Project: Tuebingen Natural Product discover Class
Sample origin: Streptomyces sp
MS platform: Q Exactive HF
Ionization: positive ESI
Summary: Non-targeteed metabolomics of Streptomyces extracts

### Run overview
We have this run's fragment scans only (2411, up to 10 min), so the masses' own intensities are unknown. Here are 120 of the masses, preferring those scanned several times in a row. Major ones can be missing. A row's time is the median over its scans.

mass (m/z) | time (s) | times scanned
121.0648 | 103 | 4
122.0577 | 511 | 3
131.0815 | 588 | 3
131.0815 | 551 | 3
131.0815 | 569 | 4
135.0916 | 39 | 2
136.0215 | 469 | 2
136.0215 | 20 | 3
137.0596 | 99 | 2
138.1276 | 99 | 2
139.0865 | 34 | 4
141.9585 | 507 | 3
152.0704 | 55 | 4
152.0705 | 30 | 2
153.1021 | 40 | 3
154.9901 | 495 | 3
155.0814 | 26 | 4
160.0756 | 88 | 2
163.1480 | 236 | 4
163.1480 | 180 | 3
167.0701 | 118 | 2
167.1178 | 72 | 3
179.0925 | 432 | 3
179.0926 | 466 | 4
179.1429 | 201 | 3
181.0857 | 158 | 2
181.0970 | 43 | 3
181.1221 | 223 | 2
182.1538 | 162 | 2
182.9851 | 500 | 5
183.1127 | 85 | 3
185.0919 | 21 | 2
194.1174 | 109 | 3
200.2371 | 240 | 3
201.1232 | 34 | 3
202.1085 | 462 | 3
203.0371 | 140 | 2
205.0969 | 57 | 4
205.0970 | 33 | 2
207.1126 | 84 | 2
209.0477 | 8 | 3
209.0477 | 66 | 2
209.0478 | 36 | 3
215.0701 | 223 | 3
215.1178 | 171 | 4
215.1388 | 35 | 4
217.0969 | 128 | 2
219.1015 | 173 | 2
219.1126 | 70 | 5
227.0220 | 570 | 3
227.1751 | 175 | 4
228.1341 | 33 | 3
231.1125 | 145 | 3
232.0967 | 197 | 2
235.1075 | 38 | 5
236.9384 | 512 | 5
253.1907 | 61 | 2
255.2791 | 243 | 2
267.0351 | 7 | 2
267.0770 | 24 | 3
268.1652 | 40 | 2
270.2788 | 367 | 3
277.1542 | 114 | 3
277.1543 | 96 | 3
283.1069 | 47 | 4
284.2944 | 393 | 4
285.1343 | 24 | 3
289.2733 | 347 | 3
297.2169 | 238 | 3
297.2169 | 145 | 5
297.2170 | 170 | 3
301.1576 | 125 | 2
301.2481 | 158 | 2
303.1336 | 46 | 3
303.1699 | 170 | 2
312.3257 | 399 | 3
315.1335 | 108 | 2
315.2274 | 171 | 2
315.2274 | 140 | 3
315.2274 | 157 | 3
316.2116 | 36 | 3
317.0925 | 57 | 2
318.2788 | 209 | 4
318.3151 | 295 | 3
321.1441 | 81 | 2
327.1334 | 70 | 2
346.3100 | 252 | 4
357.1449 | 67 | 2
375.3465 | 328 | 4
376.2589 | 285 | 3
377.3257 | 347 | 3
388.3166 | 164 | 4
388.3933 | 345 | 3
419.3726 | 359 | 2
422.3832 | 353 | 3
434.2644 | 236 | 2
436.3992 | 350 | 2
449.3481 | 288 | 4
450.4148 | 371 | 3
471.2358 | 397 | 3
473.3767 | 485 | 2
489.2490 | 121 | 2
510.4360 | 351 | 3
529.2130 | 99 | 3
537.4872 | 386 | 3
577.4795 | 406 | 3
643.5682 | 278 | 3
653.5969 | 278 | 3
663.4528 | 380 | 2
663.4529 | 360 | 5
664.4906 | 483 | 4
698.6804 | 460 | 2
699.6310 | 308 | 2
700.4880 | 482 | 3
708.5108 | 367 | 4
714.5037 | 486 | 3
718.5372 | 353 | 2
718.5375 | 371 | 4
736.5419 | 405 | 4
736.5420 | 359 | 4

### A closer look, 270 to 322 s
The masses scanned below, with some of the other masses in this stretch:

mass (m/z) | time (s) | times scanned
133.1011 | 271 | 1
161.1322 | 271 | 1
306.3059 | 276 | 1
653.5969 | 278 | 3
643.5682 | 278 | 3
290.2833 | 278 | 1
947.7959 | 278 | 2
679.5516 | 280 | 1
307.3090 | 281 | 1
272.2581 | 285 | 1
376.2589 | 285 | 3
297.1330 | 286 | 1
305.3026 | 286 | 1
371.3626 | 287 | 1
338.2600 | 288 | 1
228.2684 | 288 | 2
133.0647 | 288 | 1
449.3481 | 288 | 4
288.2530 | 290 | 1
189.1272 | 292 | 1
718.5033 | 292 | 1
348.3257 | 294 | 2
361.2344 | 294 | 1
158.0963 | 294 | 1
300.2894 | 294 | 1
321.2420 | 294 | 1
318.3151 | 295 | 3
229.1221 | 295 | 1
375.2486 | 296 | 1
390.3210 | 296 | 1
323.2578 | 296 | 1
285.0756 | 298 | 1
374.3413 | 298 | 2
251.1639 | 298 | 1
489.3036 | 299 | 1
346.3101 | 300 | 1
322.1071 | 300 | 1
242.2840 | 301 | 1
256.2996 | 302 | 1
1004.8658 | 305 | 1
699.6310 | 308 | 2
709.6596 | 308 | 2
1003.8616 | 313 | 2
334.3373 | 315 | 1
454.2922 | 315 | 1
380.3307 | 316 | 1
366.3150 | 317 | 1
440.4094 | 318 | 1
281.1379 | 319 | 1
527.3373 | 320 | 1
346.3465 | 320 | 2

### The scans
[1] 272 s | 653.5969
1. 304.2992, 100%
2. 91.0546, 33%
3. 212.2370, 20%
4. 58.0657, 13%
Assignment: Tentative formulas, best first: C43H77N2O2+ 0.72. The first would be C43H76N2O2 as [M+H]+. If C43H77N2O2+: peaks explained: 304.2992 C21H38N+, 212.2370 C14H30N+, 91.0546 C7H7+, 58.0657 C3H8N+.

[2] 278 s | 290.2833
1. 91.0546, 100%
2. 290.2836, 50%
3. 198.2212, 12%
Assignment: [M]+ of C20H36N; probably benzyl-dimethyl-undecylazanium, CCCCCCCCCCC[N+](C)(C)Cc1ccccc1 or a near isomer. Class: Benzene and substituted derivatives.
Peak assignments:
290.2836 = precursor
198.2212 = C13H28N+ loss of C7H8
91.0546 = C7H7+

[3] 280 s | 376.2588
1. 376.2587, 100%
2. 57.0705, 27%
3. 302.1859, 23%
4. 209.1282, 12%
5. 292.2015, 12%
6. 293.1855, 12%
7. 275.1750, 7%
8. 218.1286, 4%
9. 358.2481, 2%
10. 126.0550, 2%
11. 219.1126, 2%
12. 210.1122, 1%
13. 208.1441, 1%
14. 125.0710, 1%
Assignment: Likely CC(C)(C)C(=O)Nc1cc(NC(=O)C(C)(C)C)cc(NC(=O)C(C)(C)C)c1 (C21H33N3O3, [M+H]+). Class: Benzene and substituted derivatives.
Ranked candidates for C21H33N3O3 [M+H]+:
CC(C)(C)C(=O)Nc1cc(NC(=O)C(C)(C)C)cc(NC(=O)C(C)(C)C)c1 (75%)
none of these (25%)
Peak assignments:
376.2587 = precursor
358.2481 = C21H32N3O2+ loss of H2O
302.1859 = C17H24N3O2+ loss of C4H10O
293.1855 = C16H25N2O3+ loss of C5H9N
292.2015 = C16H26N3O2+ (*Nc1cc(NC(=O)C(C)(C)C)cc(NC(=O)C(C)(C)C)c1)
275.1750 = C16H23N2O2+ (*c1cc(NC(=O)C(C)(C)C)cc(NC(=O)C(C)(C)C)c1)
219.1126 = C12H15N2O2+
218.1286 = C12H16N3O+
210.1122 = C11H16NO3+
209.1282 = C11H17N2O2+
208.1441 = C11H18N3O+
126.0550 = C6H8NO2+
125.0710 = C6H9N2O+
57.0705 = C4H9+ (*C(C)(C)C)

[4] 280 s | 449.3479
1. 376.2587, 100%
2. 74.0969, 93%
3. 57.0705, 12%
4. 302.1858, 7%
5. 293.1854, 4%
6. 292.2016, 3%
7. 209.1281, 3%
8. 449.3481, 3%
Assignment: Tentative formulas, best first: C25H45N4O3+ 0.76. The first would be C25H44N4O3 as [M+H]+. If C25H45N4O3+: fragments: 376.2587 C21H34N3O3+, 293.1854 C16H25N2O3+, 74.0969 C4H12N+, 57.0705 C4H9+.

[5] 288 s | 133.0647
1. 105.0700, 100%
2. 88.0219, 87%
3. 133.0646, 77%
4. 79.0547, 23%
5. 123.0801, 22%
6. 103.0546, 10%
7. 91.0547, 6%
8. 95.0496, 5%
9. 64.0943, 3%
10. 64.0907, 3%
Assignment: The ion is C9H9O+.
Peak assignments:
133.0646 = precursor
105.0700 = C8H9+ loss of CO
103.0546 = C8H7+ loss of CH2O
95.0496 = C6H7O+ loss of C3H2
91.0547 = C7H7+ loss of C2H2O
79.0547 = C6H7+ loss of C3H2O

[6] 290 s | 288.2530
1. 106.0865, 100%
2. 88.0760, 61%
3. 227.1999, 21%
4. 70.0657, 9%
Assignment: Lauryl diethanolamide, CCCCCCCCCCCC(=O)N(CCO)CCO or a close isomer (C16H33NO3, [M+H]+). Class: Fatty Acyls.
Ranked candidates for C16H33NO3 [M+H]+:
Lauryl diethanolamide, CCCCCCCCCCCC(=O)N(CCO)CCO (16%)
none of these (84%)
Peak assignments:
227.1999 = C14H27O2+ loss of C2H7NO
106.0865 = C4H12NO2+
88.0760 = C4H10NO+
70.0657 = C4H8N+

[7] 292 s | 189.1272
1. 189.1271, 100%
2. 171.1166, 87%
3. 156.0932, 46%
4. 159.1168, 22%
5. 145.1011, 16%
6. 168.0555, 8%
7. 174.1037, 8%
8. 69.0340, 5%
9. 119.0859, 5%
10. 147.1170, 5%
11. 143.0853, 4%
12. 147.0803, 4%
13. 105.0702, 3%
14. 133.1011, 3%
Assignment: The ion is C13H17O+.
Peak assignments:
189.1271 = precursor
171.1166 = C13H15+ loss of H2O
159.1168 = C12H15+ loss of CH2O
156.0932 = C12H12+•
147.1170 = C11H15+ loss of C2H2O
147.0803 = C10H11O+ loss of C3H6
145.1011 = C11H13+ loss of C2H4O
143.0853 = C11H11+ loss of C2H6O
119.0859 = C9H11+ loss of C4H6O
69.0340 = C4H5O+

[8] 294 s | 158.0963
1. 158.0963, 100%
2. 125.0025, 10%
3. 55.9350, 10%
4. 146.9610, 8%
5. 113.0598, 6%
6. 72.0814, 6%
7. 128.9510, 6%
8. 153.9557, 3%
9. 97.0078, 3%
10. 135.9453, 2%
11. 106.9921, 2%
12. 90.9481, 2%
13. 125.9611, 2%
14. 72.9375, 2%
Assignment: Unassigned.

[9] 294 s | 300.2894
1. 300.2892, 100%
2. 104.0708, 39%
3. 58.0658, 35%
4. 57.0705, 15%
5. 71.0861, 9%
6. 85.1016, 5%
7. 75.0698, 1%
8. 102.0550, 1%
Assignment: The ion is C18H38NO2+.
Ranked candidates:
laurcetium, CCCCCCCCCCCC[N+](C)(C)CC(=O)OCC as [M]+ (6%)
carboxymethyl-dimethyl-tetradecylazanium, CCCCCCCCCCCCCC[N+](C)(C)CC(=O)O as [M+H]+ (4%)
none of these (90%)
Peak assignments:
300.2892 = precursor
104.0708 = C4H10NO2+
85.1016 = C6H13+
71.0861 = C5H11+
58.0658 = C3H8N+
57.0705 = C4H9+

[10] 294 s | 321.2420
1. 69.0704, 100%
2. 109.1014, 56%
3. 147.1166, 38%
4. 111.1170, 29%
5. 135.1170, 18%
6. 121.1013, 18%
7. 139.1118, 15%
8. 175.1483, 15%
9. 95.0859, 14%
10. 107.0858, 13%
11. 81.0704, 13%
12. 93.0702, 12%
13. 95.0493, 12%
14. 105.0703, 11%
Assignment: The ion is C20H33O3+.
Peak assignments:
175.1483 = C13H19+
147.1166 = C11H15+
139.1118 = C9H15O+
135.1170 = C10H15+
121.1013 = C9H13+
111.1170 = C8H15+
109.1014 = C8H13+
107.0858 = C8H11+
105.0703 = C8H9+
95.0859 = C7H11+
95.0493 = C6H7O+
93.0702 = C7H9+
81.0704 = C6H9+
69.0704 = C5H9+

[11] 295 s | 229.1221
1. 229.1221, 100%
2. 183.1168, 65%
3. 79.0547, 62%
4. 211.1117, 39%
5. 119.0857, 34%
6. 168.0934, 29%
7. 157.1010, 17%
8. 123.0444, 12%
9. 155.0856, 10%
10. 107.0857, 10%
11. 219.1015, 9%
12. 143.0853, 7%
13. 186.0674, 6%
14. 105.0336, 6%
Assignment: The ion is C15H17O2+.
Peak assignments:
229.1221 = precursor
211.1117 = C15H15O+ loss of H2O
183.1168 = C14H15+ loss of CH2O2
168.0934 = C13H12+•
157.1010 = C12H13+ loss of C3H4O2
155.0856 = C12H11+ loss of C3H6O2
143.0853 = C11H11+ loss of C4H6O2
123.0444 = C7H7O2+
119.0857 = C9H11+
107.0857 = C8H11+
105.0336 = C7H5O+
79.0547 = C6H7+

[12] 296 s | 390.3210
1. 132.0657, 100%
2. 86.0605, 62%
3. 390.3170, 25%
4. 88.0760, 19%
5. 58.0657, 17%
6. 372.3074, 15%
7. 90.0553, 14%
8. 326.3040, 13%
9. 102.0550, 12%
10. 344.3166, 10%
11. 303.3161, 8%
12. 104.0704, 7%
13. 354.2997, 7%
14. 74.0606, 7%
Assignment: Likely formula C21H43NO5 ([M+H]+, ion C21H44NO5+).
Ranked candidates for C21H43NO5 [M+H]+:
CCCCCCCCCCCCCCC(O)C(O)C(CO)NC(C)C(=O)O (in silico) (18%)
none of these (82%)
Peak assignments:
390.3170 = precursor
354.2997 = C21H40NO3+ loss of 2 H2O
344.3166 = C20H42NO3+ loss of CH2O2
132.0657 = C5H10NO3+
104.0704 = C4H10NO2+
102.0550 = C4H8NO2+
90.0553 = C3H8NO2+
88.0760 = C4H10NO+
86.0605 = C4H8NO+
74.0606 = C3H8NO+
58.0657 = C3H8N+

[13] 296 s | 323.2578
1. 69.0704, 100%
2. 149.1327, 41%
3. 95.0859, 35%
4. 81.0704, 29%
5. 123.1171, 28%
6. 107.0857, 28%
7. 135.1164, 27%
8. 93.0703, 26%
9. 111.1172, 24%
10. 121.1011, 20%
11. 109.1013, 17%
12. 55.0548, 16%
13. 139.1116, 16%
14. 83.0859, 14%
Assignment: The ion is C20H35O3+.
Peak assignments:
149.1327 = C11H17+
139.1116 = C9H15O+
135.1164 = C10H15+
123.1171 = C9H15+
121.1011 = C9H13+
111.1172 = C8H15+
109.1013 = C8H13+
107.0857 = C8H11+
95.0859 = C7H11+
93.0703 = C7H9+
83.0859 = C6H11+
81.0704 = C6H9+
69.0704 = C5H9+
55.0548 = C4H7+

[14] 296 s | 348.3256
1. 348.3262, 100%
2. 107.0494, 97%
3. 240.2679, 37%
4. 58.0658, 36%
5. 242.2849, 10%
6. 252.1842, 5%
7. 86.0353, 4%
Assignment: The ion is C23H42NO+.
Ranked candidates for C23H42NO [M]+:
CCCCCCCCCCCCCC[N+](C)(C)Cc1cccc(O)c1 (in silico) (8%)
CCCCCCCCCCCCCC[N+](C)(C)C(O)c1ccccc1 (in silico) (4%)
none of these (88%)
Peak assignments:
348.3262 = precursor
242.2849 = C16H36N+
240.2679 = C16H34N+
107.0494 = C7H7O+
58.0658 = C3H8N+

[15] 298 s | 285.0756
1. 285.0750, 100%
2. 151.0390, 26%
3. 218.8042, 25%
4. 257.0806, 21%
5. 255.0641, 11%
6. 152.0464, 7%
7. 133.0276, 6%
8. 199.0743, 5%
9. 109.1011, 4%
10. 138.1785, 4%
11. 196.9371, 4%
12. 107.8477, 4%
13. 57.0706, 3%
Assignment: The ion is C16H13O5+.

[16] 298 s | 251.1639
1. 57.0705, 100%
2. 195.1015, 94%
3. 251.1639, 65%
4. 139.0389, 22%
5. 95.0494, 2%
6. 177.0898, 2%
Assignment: 3,5-Di-Tert-Butyl-4-Hydroxybenzoic Acid, C15H22O3, [M+H]+, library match (level 2). SMILES CC(C)(C)c1cc(C(=O)O)cc(C(C)(C)C)c1O. Compound class: Benzenoids / Benzene and substituted derivatives.
Peak assignments:
251.1639 = precursor
195.1015 = C11H15O3+ (*c1cc(C(=O)O)cc(C(C)(C)C)c1O)
139.0389 = C7H7O3+
95.0494 = C6H7O+
57.0705 = C4H9+ (*C(C)(C)C)

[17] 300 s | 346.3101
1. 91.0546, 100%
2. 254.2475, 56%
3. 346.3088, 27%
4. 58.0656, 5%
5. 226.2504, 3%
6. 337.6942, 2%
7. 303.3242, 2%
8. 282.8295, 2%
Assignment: Likely formula C23H40NO ([M]+, ion C23H40NO+). Class: Benzene and substituted derivatives.
Peak assignments:
346.3088 = precursor
254.2475 = C16H32NO+ loss of C7H8
91.0546 = C7H7+
58.0656 = C3H8N+

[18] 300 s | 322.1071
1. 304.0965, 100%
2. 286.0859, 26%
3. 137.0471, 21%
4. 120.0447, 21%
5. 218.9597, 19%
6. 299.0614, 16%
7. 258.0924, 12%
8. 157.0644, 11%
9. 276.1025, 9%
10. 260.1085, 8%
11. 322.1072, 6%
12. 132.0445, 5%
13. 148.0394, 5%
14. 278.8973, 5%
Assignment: The ion is C19H16NO4+.
Peak assignments:
322.1072 = precursor
304.0965 = C19H14NO3+ loss of H2O
286.0859 = C19H12NO2+ loss of 2 H2O
276.1025 = C18H14NO2+ loss of CH2O2
258.0924 = C18H12NO+ loss of CH2O2 + H2O
157.0644 = C11H9O+
148.0394 = C8H6NO2+
137.0471 = C7H7NO2+•
132.0445 = C8H6NO+
120.0447 = C7H6NO+

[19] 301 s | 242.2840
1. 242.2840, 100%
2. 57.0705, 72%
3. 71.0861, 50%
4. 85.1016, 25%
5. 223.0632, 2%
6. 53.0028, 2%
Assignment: The ion is C16H36N+. Class: Organonitrogen compounds.
Peak assignments:
242.2840 = precursor
85.1016 = C6H13+
71.0861 = C5H11+
57.0705 = C4H9+

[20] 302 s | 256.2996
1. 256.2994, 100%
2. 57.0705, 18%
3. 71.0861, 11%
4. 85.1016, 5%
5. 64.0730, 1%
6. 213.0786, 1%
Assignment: The ion is C17H38N+. Class: Organonitrogen compounds.
Peak assignments:
256.2994 = precursor
85.1016 = C6H13+
71.0861 = C5H11+
57.0705 = C4H9+

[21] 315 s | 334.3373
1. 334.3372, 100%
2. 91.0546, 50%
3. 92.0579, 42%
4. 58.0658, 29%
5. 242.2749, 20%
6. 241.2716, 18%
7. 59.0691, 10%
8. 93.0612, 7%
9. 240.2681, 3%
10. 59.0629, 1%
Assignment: Ion formula probably C23H42N+. The selected precursor is its M+2 isotope peak.

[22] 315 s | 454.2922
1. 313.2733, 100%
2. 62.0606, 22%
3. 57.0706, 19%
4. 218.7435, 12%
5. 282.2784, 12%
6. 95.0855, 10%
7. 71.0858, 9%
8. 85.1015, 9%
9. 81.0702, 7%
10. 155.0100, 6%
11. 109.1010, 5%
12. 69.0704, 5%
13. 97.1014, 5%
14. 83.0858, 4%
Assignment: [M+H]+ of LPE 16:0, C21H44NO7P (rule-based lipid annotation).
Peak assignments:
313.2733 = C19H37O3+
282.2784 = C18H36NO+
155.0100 = C3H8O5P+
109.1010 = C8H13+
97.1014 = C7H13+
95.0855 = C7H11+
85.1015 = C6H13+
81.0702 = C6H9+
71.0858 = C5H11+
69.0704 = C5H9+
62.0606 = C2H8NO+
57.0706 = C4H9+

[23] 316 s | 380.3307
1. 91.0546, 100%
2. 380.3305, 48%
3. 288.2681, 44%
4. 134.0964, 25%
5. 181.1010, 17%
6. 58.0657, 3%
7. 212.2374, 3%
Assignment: The ion is C27H42N+. Class: Benzene and substituted derivatives.
Peak assignments:
380.3305 = precursor
288.2681 = C20H34N+ loss of C7H8
181.1010 = C14H13+
134.0964 = C9H12N+
91.0546 = C7H7+

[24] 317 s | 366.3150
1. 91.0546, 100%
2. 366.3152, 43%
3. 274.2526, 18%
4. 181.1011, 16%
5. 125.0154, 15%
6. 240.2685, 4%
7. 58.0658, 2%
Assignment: Ion formula probably C26H40N+. Class: Benzene and substituted derivatives.
Peak assignments:
366.3152 = precursor
274.2526 = C19H32N+ loss of C7H8
240.2685 = C16H34N+
181.1011 = C14H13+
91.0546 = C7H7+

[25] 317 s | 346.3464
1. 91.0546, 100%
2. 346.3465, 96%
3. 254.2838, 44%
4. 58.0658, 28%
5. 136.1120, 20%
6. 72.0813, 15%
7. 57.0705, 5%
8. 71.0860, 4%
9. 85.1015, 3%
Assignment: The ion is C24H44N+. Class: Benzene and substituted derivatives.
Ranked candidates:
benzyl-dimethyl-pentadecylazanium, CCCCCCCCCCCCCCC[N+](C)(C)Cc1ccccc1 as [M]+ (39%)
N-benzylheptadecan-1-amine, CCCCCCCCCCCCCCCCCNCc1ccccc1 as [M+H]+ (10%)
N-benzyl-N-methylhexadecan-1-amine, CCCCCCCCCCCCCCCCN(C)Cc1ccccc1 as [M+H]+ (3%)
none of these (48%)
Peak assignments:
346.3465 = precursor
254.2838 = C17H36N+ loss of C7H8
136.1120 = C9H14N+
91.0546 = C7H7+
72.0813 = C4H10N+
71.0860 = C5H11+
58.0658 = C3H8N+
57.0705 = C4H9+

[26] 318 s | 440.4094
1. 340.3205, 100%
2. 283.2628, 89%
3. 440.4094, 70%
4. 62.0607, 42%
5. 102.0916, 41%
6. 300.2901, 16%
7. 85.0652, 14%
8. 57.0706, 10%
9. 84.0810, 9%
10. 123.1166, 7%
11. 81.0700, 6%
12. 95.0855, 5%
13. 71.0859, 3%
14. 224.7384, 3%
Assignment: Likely formula C27H53NO3 ([M+H]+, ion C27H54NO3+). Class: Fatty Acyls.
Ranked candidates for C27H53NO3 [M+H]+:
CCCCCCCCCCCCCCCC(=O)OCCN1C(C)(C)CC(O)CC1(C)C (in silico) (20%)
none of these (80%)
Peak assignments:
440.4094 = precursor
340.3205 = C21H42NO2+
300.2901 = C18H38NO2+
283.2628 = C18H35O2+
123.1166 = C9H15+
102.0916 = C5H12NO+
95.0855 = C7H11+
85.0652 = C5H9O+
84.0810 = C5H10N+
81.0700 = C6H9+
62.0607 = C2H8NO+
57.0706 = C4H9+

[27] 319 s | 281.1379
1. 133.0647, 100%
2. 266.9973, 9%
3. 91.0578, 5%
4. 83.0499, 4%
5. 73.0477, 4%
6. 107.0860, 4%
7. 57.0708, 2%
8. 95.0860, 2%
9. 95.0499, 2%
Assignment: Likely formula C15H20O5 ([M+H]+, ion C15H21O5+). Class: Benzene and substituted derivatives.
Peak assignments:
133.0647 = C9H9O+
83.0499 = C5H7O+

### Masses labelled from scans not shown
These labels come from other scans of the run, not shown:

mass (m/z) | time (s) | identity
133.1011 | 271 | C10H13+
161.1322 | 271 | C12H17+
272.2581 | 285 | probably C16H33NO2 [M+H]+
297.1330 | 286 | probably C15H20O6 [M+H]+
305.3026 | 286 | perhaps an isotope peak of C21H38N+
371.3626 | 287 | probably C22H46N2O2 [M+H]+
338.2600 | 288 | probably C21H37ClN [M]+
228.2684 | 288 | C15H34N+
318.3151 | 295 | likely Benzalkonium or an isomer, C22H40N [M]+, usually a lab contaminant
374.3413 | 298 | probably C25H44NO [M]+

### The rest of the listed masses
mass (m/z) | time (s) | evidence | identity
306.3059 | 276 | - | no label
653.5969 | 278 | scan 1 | no label
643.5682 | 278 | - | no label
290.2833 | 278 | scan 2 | likely benzyl-dimethyl-undecylazanium or an isomer, C20H36N [M]+, usually a lab contaminant
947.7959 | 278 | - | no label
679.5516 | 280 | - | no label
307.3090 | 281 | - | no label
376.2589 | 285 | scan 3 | likely CC(C)(C)C(=O)Nc1cc(NC(=O)C(C)(C)C)cc(NC(=O)C(C)(C)C)c1, C21H33N3O3 [M+H]+, usually a lab contaminant
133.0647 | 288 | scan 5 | C9H9O+
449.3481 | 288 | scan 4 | no label
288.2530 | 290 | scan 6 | Lauryl diethanolamide or an isomer, C16H33NO3 [M+H]+, usually a lab contaminant
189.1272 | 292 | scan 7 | C13H17O+
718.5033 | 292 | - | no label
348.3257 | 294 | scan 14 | C23H42NO+
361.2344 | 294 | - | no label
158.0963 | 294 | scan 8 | no label
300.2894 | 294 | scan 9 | C18H38NO2+
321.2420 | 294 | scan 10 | C20H33O3+
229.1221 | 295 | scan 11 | C15H17O2+
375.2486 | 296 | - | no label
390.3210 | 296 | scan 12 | probably C21H43NO5 [M+H]+
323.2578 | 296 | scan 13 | C20H35O3+
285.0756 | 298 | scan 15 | probably C16H13O5+
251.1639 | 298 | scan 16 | putatively 3,5-Di-Tert-Butyl-4-Hydroxybenzoic Acid, C15H22O3 [M+H]+, usually a lab contaminant
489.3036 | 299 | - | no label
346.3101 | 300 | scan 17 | probably C23H40NO [M]+
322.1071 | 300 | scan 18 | C19H16NO4+
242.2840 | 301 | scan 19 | C16H36N+
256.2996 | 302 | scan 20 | C17H38N+
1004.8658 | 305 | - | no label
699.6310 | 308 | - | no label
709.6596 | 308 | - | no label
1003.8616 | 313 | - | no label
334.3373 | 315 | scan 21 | perhaps an isotope peak of C23H42N+
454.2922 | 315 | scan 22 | LPE 16:0, C21H44NO7P [M+H]+
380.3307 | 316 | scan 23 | C27H42N+
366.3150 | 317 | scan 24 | tentatively C26H40N+
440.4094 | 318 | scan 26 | probably C27H53NO3 [M+H]+
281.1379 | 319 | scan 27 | probably C15H20O5 [M+H]+
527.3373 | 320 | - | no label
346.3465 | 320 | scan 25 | C24H44N+